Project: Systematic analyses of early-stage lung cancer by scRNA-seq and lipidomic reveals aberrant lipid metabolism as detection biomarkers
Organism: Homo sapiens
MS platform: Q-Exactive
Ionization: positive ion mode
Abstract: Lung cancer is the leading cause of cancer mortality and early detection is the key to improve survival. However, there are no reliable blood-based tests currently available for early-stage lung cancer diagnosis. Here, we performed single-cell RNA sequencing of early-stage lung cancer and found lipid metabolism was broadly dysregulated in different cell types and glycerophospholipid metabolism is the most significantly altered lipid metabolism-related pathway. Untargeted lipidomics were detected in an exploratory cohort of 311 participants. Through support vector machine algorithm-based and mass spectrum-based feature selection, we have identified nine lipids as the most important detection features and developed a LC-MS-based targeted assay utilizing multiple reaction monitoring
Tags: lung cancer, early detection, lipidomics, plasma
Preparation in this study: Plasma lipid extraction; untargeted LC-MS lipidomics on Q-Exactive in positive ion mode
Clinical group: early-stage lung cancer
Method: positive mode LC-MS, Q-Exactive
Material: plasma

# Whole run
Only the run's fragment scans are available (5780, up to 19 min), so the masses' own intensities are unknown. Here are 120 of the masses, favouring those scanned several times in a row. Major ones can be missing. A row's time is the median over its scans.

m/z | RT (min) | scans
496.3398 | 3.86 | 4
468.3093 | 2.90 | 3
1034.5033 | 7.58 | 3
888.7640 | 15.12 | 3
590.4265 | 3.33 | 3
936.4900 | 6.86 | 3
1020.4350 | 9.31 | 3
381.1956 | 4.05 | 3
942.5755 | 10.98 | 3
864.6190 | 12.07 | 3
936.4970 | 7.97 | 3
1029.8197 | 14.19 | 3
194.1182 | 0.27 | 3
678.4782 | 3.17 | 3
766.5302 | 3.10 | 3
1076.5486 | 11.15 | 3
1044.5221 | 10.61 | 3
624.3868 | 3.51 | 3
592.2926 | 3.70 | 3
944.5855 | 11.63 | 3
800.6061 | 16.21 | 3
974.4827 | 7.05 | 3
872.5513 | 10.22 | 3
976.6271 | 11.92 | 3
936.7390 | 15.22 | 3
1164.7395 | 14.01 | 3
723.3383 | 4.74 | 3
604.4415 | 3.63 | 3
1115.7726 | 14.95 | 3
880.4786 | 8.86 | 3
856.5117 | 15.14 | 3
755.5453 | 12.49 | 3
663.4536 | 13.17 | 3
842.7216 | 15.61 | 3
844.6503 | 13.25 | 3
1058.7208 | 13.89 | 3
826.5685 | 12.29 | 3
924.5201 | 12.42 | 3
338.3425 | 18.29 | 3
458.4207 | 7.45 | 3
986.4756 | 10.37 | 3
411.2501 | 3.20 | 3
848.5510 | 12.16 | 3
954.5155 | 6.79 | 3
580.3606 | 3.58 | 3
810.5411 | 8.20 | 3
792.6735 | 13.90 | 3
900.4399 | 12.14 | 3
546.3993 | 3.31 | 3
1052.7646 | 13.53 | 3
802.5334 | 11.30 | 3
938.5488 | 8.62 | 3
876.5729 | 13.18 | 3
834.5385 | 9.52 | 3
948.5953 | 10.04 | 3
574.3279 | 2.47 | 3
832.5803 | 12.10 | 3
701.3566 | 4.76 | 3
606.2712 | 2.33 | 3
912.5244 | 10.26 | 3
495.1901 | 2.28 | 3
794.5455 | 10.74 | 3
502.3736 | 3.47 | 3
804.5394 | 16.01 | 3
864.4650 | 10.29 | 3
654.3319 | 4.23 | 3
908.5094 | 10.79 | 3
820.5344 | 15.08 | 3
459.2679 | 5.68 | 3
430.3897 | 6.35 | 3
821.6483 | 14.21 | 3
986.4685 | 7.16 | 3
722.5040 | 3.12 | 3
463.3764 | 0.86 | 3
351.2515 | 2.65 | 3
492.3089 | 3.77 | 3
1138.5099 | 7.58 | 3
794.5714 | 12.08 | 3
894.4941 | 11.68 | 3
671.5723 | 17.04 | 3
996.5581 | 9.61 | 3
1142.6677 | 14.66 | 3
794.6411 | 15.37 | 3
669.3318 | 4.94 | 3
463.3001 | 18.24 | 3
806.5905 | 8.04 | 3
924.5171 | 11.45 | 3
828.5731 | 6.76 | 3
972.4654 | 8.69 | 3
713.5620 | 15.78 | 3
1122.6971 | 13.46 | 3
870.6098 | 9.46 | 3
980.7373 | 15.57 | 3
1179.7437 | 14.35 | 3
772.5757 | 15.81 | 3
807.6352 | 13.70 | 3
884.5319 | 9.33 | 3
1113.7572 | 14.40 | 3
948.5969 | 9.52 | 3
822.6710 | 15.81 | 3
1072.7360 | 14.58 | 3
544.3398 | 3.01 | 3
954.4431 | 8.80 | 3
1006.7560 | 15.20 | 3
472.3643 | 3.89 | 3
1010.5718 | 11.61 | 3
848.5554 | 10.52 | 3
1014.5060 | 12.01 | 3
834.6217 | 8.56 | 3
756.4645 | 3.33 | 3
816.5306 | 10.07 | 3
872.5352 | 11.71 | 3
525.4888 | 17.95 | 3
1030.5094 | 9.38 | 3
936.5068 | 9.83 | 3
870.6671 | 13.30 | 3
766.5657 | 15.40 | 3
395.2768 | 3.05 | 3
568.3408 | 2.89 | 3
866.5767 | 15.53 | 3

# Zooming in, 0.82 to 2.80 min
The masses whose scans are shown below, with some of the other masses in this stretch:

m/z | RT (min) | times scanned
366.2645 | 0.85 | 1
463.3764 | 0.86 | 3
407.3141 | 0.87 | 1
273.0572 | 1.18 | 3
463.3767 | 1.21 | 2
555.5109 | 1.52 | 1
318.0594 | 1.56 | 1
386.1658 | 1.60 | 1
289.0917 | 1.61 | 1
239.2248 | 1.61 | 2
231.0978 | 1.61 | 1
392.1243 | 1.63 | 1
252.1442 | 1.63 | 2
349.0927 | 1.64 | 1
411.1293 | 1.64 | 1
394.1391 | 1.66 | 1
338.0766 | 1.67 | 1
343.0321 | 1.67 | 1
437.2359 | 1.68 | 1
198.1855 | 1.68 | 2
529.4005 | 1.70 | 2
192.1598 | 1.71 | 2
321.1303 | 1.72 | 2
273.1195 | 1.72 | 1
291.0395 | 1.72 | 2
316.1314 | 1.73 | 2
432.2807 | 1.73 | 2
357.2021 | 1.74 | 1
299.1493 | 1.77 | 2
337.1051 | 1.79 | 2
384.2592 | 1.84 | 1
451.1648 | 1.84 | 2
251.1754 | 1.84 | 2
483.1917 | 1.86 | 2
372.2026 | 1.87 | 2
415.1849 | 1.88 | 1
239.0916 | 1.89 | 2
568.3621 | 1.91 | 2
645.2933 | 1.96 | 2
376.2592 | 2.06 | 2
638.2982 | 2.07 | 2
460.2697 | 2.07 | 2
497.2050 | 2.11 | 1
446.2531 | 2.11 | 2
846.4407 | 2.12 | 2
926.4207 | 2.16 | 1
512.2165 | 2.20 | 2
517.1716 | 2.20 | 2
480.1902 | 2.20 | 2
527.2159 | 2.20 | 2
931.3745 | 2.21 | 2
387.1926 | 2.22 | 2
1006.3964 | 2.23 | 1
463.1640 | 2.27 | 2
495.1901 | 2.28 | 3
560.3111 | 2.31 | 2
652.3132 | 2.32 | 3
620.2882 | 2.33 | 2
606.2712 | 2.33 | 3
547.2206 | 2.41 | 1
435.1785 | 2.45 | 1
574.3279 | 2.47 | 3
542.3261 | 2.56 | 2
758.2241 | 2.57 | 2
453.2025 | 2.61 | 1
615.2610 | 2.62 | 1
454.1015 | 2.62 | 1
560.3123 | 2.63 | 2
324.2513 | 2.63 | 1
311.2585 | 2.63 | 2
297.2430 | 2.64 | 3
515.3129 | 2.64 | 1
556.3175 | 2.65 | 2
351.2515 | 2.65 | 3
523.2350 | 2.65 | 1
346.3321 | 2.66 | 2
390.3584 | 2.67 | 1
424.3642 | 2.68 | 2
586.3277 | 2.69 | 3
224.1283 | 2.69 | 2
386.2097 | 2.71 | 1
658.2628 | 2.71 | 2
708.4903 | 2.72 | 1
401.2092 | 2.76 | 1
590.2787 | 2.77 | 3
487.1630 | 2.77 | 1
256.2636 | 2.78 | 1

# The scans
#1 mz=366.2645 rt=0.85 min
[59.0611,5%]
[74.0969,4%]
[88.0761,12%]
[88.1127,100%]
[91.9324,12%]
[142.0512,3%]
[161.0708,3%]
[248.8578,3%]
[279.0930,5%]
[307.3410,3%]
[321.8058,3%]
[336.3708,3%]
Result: Tentative composition C21H36NO4+. Confidence 0.85.
Peak formulas, by exact mass:
74.0969 = C4H12N+
88.0761 = C4H10NO+
88.1127 = C5H14N+

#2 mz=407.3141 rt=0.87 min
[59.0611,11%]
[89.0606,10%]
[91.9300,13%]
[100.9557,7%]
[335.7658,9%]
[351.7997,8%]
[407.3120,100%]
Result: Tentative composition C23H44NaO4+. Another ion of the same compound would help confirm this.

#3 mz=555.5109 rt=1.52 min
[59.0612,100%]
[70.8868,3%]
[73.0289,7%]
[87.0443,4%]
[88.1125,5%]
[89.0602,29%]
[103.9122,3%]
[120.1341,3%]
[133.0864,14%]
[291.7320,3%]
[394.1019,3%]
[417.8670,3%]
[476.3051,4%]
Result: Tentative composition C33H67N2O4+. Another ion of the same compound would help confirm this. Confidence 0.51.
Peak formulas, by exact mass:
59.0612 = C2H7N2+
73.0289 = C3H5O2+
87.0443 = C4H7O2+
88.1125 = C5H14N+

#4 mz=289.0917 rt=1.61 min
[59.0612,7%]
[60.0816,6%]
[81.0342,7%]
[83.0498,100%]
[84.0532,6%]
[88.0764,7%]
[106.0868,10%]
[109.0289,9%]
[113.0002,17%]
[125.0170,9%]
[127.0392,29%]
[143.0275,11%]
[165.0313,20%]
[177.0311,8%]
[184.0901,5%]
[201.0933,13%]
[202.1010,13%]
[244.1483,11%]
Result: Tentative composition C12H17O8+. Confidence 0.78.
Peak formulas, by exact mass:
81.0342 = C5H5O+
83.0498 = C5H7O+
109.0289 = C6H5O2+
127.0392 = C6H7O3+

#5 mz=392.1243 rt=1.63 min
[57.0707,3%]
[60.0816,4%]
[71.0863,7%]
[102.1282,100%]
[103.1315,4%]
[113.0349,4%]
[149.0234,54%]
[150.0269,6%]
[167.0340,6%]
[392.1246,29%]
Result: Ranked ion formulas (unconfirmed): C21H18N3O5+ 0.66. Under C21H18N3O5+: assigned product ions: 167.0340 C8H7O4+, 149.0234 C8H5O3+.

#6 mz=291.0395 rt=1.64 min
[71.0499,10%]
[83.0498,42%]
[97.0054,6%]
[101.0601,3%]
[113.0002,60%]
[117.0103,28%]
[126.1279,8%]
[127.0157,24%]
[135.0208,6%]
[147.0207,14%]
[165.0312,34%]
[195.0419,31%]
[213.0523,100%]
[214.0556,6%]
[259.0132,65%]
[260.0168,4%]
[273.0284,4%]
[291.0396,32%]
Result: Losses from the precursor: CH4O to 259.0132. Ranked ion formulas (unconfirmed): C7H17O8P2+ 0.71. The first would be C7H16O8P2 as [M+H]+. Under C7H17O8P2+: assigned product ions: 273.0284 C7H15O7P2+, 259.0132 C6H13O7P2+, 195.0419 C6H12O5P+, 165.0312 C5H10O4P+, 147.0207 C5H8O3P+, 135.0208 C4H8O3P+, 127.0157 C2H8O4P+, 113.0002 CH6O4P+, 97.0054 CH6O3P+, 83.0498 C5H7O+, 71.0499 C4H7O+.

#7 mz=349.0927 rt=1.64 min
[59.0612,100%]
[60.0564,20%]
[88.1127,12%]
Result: Fragments with one fitting formula: 88.1127 C5H14N+, 59.0612 C2H7N2+. Ranked ion formulas (unconfirmed): C10H17N6O6S+ 0.16.

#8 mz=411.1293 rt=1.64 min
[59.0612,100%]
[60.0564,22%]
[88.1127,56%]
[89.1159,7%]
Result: Fragments with one fitting formula: 88.1127 C5H14N+, 59.0612 C2H7N2+. Ranked ion formulas (unconfirmed): C20H19N4O6+ 0.24.

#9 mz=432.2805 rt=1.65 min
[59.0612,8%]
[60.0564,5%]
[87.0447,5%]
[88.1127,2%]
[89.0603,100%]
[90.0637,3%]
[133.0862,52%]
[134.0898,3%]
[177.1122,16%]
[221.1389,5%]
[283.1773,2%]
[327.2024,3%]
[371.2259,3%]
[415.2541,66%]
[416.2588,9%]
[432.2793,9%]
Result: Likely Nonaethylene glycol, OCCOCCOCCOCCOCCOCCOCCOCCOCCO (C18H38O10, [M+NH4]+). Confidence 0.87.
Chance of each structure for C18H38O10 [M+NH4]+:
0.87 Nonaethylene glycol, OCCOCCOCCOCCOCCOCCOCCOCCOCCO
0.13 none of these
Peak formulas, by exact mass:
87.0447 = C4H7O2+
89.0603 = C4H9O2+
133.0862 = C6H13O3+
177.1122 = C8H17O4+
221.1389 = C10H21O5+
415.2541 = C18H39O10+ (NH3 lost)
432.2793 = C18H42NO10+ precursor

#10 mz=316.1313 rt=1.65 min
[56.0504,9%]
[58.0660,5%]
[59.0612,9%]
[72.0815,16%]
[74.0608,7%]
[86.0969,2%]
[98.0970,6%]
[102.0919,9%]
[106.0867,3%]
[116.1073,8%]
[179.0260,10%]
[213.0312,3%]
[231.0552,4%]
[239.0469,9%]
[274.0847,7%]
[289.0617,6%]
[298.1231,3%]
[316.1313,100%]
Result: Losses from the precursor: H2O to 298.1231, C3H6 to 274.0847. Fragments with one fitting formula: 106.0867 C4H12NO2+, 98.0970 C6H12N+, 86.0969 C5H12N+, 74.0608 C3H8NO+, 72.0815 C4H10N+, 59.0612 C2H7N2+, 58.0660 C3H8N+, 56.0504 C3H6N+.

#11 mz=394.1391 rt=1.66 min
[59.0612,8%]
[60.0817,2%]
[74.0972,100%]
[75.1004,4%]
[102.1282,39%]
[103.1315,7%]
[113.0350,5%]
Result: Fragments with one fitting formula: 102.1282 C6H16N+, 74.0972 C4H12N+, 59.0612 C2H7N2+. Ranked ion formulas (unconfirmed): C21H20N3O5+ 0.48.

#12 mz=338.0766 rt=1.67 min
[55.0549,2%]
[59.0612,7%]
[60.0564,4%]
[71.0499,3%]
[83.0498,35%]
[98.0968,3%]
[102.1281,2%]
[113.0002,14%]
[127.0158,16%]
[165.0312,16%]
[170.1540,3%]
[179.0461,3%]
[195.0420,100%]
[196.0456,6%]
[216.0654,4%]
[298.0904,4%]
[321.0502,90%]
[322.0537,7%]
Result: Losses from the precursor: NH3 to 321.0502. Fragments with one fitting formula: 59.0612 C2H7N2+. Ranked ion formulas (unconfirmed): C10H17N3O8P+ 0.12.

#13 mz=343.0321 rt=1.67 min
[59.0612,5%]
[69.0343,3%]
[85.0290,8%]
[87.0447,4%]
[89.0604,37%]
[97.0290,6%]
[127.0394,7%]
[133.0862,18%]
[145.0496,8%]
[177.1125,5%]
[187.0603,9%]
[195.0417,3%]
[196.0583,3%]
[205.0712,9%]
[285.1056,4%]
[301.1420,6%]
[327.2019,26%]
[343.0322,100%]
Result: Fragments with one fitting formula: 89.0604 C4H9O2+, 87.0447 C4H7O2+, 85.0290 C4H5O2+, 69.0343 C4H5O+, 59.0612 C2H7N2+.

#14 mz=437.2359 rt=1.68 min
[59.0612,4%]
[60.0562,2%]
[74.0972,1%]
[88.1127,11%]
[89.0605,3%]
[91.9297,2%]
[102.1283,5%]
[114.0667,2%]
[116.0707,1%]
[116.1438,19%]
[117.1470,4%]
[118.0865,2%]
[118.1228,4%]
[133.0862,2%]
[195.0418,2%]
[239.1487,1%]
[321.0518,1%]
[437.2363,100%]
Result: Comes out with scan 9, and together they fit one molecule, C18H38O10, as [M+NH4]+ there and [M+Na]+ here. Without that clue: Fragments with one fitting formula: 118.1228 C6H16NO+, 118.0865 C5H12NO2+, 116.1438 C7H18N+, 102.1283 C6H16N+, 89.0605 C4H9O2+, 88.1127 C5H14N+, 59.0612 C2H7N2+.

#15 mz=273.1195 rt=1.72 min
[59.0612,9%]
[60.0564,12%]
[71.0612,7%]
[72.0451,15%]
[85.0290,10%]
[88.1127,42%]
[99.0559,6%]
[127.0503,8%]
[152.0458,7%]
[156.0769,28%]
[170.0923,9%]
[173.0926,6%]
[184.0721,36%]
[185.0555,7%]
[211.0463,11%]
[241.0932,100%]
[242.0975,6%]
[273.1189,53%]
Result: Losses from the precursor: CH4O to 241.0932. Fragments with one fitting formula: 127.0503 C5H7N2O2+, 99.0559 C4H7N2O+, 88.1127 C5H14N+, 72.0451 C3H6NO+, 71.0612 C3H7N2+, 59.0612 C2H7N2+.

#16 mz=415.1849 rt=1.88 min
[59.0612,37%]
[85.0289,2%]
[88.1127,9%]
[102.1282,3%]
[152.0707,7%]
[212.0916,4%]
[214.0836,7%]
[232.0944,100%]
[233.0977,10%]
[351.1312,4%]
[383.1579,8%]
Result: Fragments with one fitting formula: 88.1127 C5H14N+, 59.0612 C2H7N2+.

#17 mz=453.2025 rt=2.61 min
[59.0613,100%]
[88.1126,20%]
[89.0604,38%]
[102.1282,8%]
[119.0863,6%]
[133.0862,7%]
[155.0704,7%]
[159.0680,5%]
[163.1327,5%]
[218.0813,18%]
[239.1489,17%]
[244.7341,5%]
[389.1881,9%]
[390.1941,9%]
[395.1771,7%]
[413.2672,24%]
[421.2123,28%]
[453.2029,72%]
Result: Fragments with one fitting formula: 119.0863 C9H11+, 102.1282 C6H16N+, 89.0604 C4H9O2+, 88.1126 C5H14N+, 59.0613 C2H7N2+. Ranked ion formulas (unconfirmed): C25H29N2O6+ 0.23.

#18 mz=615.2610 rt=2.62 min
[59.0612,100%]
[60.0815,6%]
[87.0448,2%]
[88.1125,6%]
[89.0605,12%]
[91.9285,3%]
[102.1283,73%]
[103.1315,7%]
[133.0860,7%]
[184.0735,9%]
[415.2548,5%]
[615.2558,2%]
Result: Fragments with one fitting formula: 102.1283 C6H16N+, 89.0605 C4H9O2+, 88.1125 C5H14N+, 60.0815 C3H10N+, 59.0612 C2H7N2+. Ranked ion formulas (unconfirmed): C24H43N2O16+ 0.16.

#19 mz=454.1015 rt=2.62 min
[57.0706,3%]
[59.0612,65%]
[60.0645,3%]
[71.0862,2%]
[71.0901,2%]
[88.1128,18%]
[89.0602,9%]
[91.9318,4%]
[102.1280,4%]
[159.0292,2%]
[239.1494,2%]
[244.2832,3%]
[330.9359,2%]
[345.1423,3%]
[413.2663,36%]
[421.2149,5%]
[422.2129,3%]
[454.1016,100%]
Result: Fragments with one fitting formula: 102.1280 C6H16N+, 89.0602 C4H9O2+, 88.1128 C5H14N+, 59.0612 C2H7N2+.

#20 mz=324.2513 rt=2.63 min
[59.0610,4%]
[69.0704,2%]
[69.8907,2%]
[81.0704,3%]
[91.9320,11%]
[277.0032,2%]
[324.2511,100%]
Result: Tentative composition C17H35NNaO3+. Another ion of the same compound would help confirm this.

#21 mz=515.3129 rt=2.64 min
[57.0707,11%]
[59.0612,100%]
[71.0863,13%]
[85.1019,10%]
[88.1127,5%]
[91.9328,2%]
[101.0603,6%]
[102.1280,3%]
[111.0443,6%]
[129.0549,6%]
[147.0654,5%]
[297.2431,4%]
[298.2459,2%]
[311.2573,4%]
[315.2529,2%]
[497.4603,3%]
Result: Tentative composition C29H48KO5+. Another ion of the same compound would help confirm this. Some main peaks are unassigned, so the spectrum may be mixed.

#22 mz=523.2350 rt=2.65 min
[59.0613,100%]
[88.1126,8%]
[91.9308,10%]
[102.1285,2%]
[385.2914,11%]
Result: Fragments with one fitting formula: 88.1126 C5H14N+, 59.0613 C2H7N2+.

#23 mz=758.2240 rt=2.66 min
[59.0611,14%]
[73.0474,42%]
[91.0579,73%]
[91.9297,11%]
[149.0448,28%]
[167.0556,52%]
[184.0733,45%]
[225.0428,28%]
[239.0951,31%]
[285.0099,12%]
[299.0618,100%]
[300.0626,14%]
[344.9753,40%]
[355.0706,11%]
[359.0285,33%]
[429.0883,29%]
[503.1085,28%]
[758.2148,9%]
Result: Likely siloxane background ion. Confidence 0.95.

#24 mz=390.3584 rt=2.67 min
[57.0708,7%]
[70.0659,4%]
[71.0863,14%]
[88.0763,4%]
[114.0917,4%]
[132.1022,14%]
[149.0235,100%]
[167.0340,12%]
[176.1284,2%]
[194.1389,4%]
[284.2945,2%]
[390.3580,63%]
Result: Likely formula C22H48NO4 ([M]+, ion C22H48NO4+).

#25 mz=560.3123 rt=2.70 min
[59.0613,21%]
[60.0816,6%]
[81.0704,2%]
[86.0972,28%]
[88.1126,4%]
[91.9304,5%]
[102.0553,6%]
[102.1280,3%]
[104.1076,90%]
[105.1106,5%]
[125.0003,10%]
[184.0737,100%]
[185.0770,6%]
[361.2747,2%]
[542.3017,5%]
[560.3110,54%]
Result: Fragments with one fitting formula: 104.1076 C5H14NO+, 102.0553 C4H8NO2+, 86.0972 C5H12N+, 60.0816 C3H10N+, 59.0613 C2H7N2+.

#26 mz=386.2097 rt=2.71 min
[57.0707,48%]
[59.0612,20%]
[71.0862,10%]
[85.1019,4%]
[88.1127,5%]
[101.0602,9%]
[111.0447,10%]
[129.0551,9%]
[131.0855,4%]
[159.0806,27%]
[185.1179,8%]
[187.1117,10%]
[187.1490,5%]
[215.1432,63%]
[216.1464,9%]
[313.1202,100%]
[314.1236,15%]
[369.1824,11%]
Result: Fragments with one fitting formula: 71.0862 C5H11+, 59.0612 C2H7N2+, 57.0707 C4H9+. Ranked ion formulas (unconfirmed): C21H28N3O4+ 0.20.

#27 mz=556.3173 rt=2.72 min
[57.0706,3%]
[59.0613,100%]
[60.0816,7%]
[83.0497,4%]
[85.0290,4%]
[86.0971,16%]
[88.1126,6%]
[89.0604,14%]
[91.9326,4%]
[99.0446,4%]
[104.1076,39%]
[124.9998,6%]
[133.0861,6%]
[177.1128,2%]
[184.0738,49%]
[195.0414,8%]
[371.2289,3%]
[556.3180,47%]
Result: Fragments with one fitting formula: 104.1076 C5H14NO+, 89.0604 C4H9O2+, 88.1126 C5H14N+, 86.0971 C5H12N+, 60.0816 C3H10N+, 59.0613 C2H7N2+.

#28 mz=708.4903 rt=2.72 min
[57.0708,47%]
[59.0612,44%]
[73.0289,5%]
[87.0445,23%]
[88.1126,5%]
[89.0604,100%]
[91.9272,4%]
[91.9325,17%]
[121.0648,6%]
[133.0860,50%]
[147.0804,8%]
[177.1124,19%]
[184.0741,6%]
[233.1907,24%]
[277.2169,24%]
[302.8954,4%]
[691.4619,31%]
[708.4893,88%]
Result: Tentative composition C36H70NO12+. Confidence 0.61.
Chance of each structure for C36H66O12 [M+NH4]+:
0.44 Octoxynol-11, CC(C)(C)CC(C)(C)c1ccc(OCCOCCOCCOCCOCCOCCOCCOCCOCCOCCOCCO)cc1
0.04 CCCCCCCCc1ccc(OCCOCCOCCOCCOCCOCCOCCOCCOCCOCCOCCO)cc1
0.52 none of these
Peak formulas, by exact mass:
57.0708 = C4H9+
73.0289 = C3H5O2+
87.0445 = C4H7O2+
89.0604 = C4H9O2+
121.0648 = C8H9O+
133.0860 = C6H13O3+
147.0804 = C10H11O+
177.1124 = C8H17O4+
233.1907 = C16H25O+
277.2169 = C18H29O2+
691.4619 = C36H67O12+ (NH3 lost)
708.4893 = C36H70NO12+ precursor

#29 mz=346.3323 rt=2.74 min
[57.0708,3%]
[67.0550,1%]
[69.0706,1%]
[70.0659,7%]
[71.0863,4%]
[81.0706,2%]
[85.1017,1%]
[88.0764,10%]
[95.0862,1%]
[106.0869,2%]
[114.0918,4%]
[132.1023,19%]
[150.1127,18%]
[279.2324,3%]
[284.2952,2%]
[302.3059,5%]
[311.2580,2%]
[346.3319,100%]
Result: Likely formula C20H44NO3 ([M]+, ion C20H44NO3+). Confidence 0.87.
Chance of each structure for C20H44NO3 [M]+:
0.50 tris(2-hydroxyethyl)-tetradecylazanium, CCCCCCCCCCCCCC[N+](CCO)(CCO)CCO
0.50 none of these
Peak formulas, by exact mass:
57.0708 = C4H9+
67.0550 = C5H7+
69.0706 = C5H9+
70.0659 = C4H8N+
71.0863 = C5H11+
81.0706 = C6H9+
85.1017 = C6H13+
88.0764 = C4H10NO+
95.0862 = C7H11+
106.0869 = C4H12NO2+
114.0918 = C6H12NO+
132.1023 = C6H14NO2+
150.1127 = C6H16NO3+
284.2952 = C18H38NO+ (C2H6O2 lost)
302.3059 = C18H40NO2+ (C2H4O lost)
346.3319 = C20H44NO3+ precursor

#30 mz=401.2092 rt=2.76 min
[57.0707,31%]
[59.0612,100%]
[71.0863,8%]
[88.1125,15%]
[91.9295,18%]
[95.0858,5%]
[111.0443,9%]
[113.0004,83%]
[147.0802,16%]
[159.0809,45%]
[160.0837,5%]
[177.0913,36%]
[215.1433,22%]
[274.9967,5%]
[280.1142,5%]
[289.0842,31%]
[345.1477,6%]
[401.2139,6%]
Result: Fragments with one fitting formula: 88.1125 C5H14N+, 71.0863 C5H11+, 59.0612 C2H7N2+, 57.0707 C4H9+.

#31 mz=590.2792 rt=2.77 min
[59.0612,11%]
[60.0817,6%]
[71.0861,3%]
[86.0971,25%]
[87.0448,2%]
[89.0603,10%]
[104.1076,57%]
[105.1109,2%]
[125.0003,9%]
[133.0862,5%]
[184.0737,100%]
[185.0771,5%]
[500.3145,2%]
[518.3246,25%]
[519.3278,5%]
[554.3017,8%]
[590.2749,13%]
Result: Ranked ion formulas (unconfirmed): C32H45KN3O3S+ 0.56. The first would be C32H45N3O3S as [M+K]+. Under C32H45KN3O3S+: peaks explained: 125.0003 C4H6KO2+, 104.1076 C5H14NO+, 86.0971 C5H12N+, 60.0817 C3H10N+, 59.0612 C2H7N2+.

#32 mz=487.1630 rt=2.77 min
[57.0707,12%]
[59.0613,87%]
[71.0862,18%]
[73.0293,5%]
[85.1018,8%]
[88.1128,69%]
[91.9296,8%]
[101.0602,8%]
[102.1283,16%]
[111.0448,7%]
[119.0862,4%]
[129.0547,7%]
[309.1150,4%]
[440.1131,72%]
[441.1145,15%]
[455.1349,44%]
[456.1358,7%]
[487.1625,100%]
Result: Fragments with one fitting formula: 119.0862 C9H11+, 102.1283 C6H16N+, 88.1128 C5H14N+, 85.1018 C6H13+, 73.0293 C3H5O2+, 71.0862 C5H11+, 59.0613 C2H7N2+, 57.0707 C4H9+.

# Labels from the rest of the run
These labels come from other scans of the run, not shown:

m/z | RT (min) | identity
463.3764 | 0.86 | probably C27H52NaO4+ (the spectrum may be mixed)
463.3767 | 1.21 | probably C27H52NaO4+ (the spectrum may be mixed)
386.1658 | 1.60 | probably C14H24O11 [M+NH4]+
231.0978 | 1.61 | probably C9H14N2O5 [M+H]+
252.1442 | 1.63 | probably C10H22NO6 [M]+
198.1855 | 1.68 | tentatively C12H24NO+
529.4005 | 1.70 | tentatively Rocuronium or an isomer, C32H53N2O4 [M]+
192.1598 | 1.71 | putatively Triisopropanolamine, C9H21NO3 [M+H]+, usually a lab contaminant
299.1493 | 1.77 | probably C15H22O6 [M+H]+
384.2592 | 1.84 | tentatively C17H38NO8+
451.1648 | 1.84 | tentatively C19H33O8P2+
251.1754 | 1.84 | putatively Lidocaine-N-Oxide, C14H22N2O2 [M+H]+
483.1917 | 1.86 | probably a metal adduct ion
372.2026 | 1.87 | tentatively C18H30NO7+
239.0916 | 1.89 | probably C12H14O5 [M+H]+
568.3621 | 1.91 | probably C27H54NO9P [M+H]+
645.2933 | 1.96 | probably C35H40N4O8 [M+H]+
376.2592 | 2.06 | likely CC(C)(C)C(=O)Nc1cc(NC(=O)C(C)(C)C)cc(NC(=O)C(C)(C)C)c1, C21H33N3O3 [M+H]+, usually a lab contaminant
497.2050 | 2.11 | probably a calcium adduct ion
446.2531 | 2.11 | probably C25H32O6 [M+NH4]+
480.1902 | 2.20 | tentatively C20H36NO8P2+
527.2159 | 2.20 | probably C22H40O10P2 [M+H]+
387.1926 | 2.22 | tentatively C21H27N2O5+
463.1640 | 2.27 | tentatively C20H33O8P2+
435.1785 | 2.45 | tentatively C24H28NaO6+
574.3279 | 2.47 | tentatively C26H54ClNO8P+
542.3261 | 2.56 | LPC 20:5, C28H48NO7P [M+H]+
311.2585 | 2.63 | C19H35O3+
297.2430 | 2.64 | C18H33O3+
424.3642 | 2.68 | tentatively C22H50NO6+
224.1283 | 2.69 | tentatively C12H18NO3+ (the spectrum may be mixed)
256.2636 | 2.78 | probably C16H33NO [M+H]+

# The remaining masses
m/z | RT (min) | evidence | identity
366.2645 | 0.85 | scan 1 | tentatively C21H36NO4+
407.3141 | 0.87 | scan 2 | tentatively C23H44NaO4+
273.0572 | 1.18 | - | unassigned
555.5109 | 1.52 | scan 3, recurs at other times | tentatively C33H67N2O4+ (perhaps background, or a peak's tail)
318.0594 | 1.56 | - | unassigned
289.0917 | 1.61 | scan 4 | tentatively C12H17O8+
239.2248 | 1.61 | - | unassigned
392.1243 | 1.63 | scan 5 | unassigned
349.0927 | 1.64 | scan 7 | unassigned
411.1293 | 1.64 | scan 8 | unassigned
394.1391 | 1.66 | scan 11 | unassigned
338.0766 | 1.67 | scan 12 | unassigned
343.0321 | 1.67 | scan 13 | unassigned
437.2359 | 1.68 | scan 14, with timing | probably [M+Na]+ of the molecule that gives 432.2807 (likely Nonaethylene glycol), usually a lab contaminant
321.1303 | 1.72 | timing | probably [M+Na]+ of the molecule that gives 299.1493 (C15H22O6)
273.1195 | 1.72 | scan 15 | unassigned
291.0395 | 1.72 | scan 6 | unassigned
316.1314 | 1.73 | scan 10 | unassigned
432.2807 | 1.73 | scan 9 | likely Nonaethylene glycol, C18H38O10 [M+NH4]+, usually a lab contaminant
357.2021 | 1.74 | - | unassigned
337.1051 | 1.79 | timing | probably [M+K]+ of the molecule that gives 299.1493 (C15H22O6)
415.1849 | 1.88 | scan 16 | unassigned
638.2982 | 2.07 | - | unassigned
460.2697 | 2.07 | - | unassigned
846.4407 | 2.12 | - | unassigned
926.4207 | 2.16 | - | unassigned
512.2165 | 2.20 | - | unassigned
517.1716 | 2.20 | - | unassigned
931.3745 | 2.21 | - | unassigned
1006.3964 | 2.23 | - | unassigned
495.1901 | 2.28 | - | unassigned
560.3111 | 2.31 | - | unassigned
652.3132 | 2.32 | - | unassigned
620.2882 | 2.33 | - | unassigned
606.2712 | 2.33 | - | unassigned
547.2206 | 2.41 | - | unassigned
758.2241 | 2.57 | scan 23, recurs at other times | probably a siloxane background ion (perhaps background, or a peak's tail)
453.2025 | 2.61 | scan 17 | unassigned
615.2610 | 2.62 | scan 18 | unassigned
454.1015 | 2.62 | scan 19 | unassigned
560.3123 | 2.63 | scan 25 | unassigned
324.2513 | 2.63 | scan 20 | tentatively C17H35NNaO3+
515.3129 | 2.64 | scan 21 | tentatively C29H48KO5+ (the spectrum may be mixed)
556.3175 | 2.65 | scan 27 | unassigned
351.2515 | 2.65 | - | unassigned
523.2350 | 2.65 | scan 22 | unassigned
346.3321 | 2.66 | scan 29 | probably C20H44NO3 [M]+
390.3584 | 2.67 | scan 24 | probably C22H48NO4 [M]+
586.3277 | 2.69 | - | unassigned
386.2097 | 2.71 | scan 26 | unassigned
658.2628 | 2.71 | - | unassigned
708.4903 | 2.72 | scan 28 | tentatively C36H70NO12+
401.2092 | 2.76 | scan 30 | unassigned
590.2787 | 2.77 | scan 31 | unassigned
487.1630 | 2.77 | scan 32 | unassigned

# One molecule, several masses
- At 1.73 min, 2 masses probably come from one molecule, likely Nonaethylene glycol (C18H38O10), usually a lab contaminant: 432.2807 [M+NH4]+ and 437.2359 [M+Na]+.
- At 1.77 min, 3 masses probably come from one molecule, C15H22O6: 299.1493 [M+H]+, 321.1303 [M+Na]+ and 337.1051 [M+K]+.